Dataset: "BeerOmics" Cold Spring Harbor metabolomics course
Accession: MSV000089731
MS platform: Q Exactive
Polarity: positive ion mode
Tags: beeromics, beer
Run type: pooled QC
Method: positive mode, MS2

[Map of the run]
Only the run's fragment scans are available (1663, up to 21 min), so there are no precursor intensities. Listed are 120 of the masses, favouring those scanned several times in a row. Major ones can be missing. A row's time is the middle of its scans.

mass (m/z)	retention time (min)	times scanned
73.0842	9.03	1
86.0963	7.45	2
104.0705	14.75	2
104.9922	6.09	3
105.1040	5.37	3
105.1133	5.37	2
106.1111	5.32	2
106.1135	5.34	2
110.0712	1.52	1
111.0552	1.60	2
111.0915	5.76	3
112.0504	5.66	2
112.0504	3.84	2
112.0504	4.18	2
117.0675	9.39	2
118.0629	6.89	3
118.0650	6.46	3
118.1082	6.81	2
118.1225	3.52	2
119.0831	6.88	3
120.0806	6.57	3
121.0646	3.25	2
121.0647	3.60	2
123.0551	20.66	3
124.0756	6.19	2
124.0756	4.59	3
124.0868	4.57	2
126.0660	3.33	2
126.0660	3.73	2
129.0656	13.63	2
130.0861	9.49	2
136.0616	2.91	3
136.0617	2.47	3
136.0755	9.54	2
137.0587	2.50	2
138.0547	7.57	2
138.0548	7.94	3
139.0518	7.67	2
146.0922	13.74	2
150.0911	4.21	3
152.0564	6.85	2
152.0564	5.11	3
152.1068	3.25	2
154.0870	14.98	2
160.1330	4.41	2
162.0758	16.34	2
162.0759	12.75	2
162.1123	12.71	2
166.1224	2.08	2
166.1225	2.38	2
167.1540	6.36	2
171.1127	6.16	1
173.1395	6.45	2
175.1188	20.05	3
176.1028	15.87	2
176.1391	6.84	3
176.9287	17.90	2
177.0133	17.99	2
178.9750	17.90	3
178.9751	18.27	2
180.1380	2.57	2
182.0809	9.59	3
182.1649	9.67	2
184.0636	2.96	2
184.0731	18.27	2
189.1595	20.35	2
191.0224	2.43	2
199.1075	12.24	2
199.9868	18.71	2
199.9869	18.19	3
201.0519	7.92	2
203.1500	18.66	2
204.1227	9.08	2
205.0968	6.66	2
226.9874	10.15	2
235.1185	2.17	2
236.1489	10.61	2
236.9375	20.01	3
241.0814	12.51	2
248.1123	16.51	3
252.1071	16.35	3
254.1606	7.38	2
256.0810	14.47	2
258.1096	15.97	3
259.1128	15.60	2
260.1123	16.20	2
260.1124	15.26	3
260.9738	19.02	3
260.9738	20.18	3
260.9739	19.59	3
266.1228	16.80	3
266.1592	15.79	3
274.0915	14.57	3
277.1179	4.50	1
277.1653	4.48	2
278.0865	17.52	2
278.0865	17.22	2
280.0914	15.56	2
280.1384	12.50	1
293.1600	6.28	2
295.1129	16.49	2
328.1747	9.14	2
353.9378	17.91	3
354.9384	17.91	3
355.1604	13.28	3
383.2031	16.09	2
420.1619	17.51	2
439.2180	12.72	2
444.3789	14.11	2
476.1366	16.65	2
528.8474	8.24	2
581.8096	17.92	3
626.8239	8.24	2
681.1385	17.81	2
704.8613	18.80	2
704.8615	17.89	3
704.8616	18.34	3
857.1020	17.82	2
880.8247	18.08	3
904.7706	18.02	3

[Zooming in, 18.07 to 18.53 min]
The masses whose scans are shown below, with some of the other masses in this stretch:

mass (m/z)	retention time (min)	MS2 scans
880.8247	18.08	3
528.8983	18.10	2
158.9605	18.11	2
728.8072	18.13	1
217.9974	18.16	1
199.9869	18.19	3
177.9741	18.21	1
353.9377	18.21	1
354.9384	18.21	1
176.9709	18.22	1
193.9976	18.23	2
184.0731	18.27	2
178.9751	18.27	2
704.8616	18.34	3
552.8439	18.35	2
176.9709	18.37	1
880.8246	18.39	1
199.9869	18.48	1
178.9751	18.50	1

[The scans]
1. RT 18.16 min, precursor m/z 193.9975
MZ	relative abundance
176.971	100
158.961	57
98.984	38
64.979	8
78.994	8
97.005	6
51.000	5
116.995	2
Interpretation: Likely Medronic acid, O=P(O)(O)CP(=O)(O)O (CH6O6P2, [M+NH4]+). Confidence 0.80.
Ranked candidates for CH6O6P2 [M+NH4]+:
- Medronic acid, O=P(O)(O)CP(=O)(O)O, p=0.80
- none of these, p=0.20

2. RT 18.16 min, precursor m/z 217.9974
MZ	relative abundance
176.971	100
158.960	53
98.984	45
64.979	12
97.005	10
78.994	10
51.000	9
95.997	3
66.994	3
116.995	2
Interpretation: Best ion formula, uncertain: C3H10NO6P2+. Confidence 0.68.

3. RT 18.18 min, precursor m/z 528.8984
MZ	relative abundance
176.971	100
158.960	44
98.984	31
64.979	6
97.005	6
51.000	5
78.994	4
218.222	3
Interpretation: Likely inorganic or metal-containing ion. Confidence 0.80.

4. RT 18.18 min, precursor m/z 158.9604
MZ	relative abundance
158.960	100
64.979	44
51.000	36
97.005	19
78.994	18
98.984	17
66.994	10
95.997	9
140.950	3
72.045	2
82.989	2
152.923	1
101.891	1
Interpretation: Best ion formula, uncertain: CH5O5P2+. Possibly formed in the source. Confidence 0.64.

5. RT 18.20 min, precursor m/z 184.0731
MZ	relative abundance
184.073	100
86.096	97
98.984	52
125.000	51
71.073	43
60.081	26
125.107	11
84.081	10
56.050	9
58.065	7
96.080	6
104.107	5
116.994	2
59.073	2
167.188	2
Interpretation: Ion formula C5H15NO4P+; adduct and structure open. Confidence 1.00.

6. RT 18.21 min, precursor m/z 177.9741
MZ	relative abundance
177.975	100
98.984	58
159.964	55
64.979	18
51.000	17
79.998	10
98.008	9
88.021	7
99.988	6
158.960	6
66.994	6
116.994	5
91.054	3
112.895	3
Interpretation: Ion formula CH7O6P2+; adduct and structure open. The selected precursor is its M+1 isotope peak.

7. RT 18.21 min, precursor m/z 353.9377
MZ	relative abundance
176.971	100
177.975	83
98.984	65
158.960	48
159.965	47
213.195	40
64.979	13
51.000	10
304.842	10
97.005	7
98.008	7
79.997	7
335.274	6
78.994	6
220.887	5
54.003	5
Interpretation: Likely inorganic or metal-containing ion. Confidence 0.80.

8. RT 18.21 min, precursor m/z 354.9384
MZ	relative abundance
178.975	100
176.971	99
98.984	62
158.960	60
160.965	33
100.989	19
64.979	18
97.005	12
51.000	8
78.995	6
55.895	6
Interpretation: Likely inorganic or metal-containing ion. Confidence 0.80.

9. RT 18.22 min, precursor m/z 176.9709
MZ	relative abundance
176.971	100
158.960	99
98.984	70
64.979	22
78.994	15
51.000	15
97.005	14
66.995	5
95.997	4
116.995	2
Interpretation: Likely Medronic acid, O=P(O)(O)CP(=O)(O)O (CH6O6P2, [M+H]+). Confidence 0.80.
Ranked candidates for CH6O6P2 [M+H]+:
- Medronic acid, O=P(O)(O)CP(=O)(O)O, p=0.80
- none of these, p=0.20

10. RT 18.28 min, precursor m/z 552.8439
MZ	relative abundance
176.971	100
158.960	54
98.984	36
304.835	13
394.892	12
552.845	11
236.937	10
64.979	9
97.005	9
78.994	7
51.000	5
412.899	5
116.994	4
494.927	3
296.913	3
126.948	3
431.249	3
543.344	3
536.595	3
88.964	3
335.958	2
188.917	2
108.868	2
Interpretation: Likely inorganic or metal-containing ion. Confidence 0.80.

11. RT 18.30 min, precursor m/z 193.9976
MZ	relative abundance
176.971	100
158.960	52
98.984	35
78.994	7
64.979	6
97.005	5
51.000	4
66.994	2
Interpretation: Likely Medronic acid, O=P(O)(O)CP(=O)(O)O (CH6O6P2, [M+NH4]+). Confidence 0.80.
Ranked candidates for CH6O6P2 [M+NH4]+:
- Medronic acid, O=P(O)(O)CP(=O)(O)O, p=0.80
- none of these, p=0.20

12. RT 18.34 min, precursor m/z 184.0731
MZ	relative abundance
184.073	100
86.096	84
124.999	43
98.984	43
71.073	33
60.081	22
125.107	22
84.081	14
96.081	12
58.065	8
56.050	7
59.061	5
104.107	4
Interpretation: Ion formula C5H15NO4P+; adduct and structure open. Confidence 1.00.

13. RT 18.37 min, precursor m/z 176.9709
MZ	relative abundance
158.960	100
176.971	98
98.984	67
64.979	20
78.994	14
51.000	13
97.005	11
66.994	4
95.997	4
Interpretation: Likely Medronic acid, O=P(O)(O)CP(=O)(O)O (CH6O6P2, [M+H]+). Confidence 0.80. Class: Organic phosphonic acids and derivatives.
Ranked candidates for CH6O6P2 [M+H]+:
- Medronic acid, O=P(O)(O)CP(=O)(O)O, p=0.80
- none of these, p=0.20

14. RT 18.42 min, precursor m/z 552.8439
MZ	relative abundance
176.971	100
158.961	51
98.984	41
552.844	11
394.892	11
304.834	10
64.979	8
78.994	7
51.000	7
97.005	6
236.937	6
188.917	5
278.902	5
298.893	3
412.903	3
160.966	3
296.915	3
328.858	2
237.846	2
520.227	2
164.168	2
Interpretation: Likely inorganic or metal-containing ion. Confidence 0.80.

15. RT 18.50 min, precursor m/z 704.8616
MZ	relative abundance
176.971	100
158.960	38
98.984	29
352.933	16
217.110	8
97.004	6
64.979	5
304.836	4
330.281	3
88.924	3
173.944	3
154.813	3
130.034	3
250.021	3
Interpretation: Ranked ion formulas (unconfirmed): C14H17BrCl2KN2O19+ 0.60. The first would be C14H17BrCl2N2O19 as [M+K]+.

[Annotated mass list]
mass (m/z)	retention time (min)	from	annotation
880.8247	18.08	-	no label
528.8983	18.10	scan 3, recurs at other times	probably an inorganic or metal-containing ion (perhaps background, or a peak's tail)
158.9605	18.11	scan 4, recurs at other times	tentatively CH5O5P2+ (perhaps background, or a peak's tail)
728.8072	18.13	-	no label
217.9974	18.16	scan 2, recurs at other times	tentatively C3H10NO6P2+ (perhaps background, or a peak's tail)
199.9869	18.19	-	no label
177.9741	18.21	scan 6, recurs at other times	perhaps an isotope peak of CH7O6P2+ (perhaps background, or a peak's tail)
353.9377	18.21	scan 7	probably an inorganic or metal-containing ion
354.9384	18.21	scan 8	probably an inorganic or metal-containing ion
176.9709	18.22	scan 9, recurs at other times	likely Medronic acid, CH6O6P2 [M+H]+ (perhaps background, or a peak's tail)
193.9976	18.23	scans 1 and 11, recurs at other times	likely Medronic acid, CH6O6P2 [M+NH4]+ (perhaps background, or a peak's tail)
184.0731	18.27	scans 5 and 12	C5H15NO4P+
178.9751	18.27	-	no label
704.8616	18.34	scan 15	no label
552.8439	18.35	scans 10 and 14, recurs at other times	probably an inorganic or metal-containing ion (perhaps background, or a peak's tail)
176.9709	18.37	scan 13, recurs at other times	likely Medronic acid, CH6O6P2 [M+H]+ (perhaps background, or a peak's tail)
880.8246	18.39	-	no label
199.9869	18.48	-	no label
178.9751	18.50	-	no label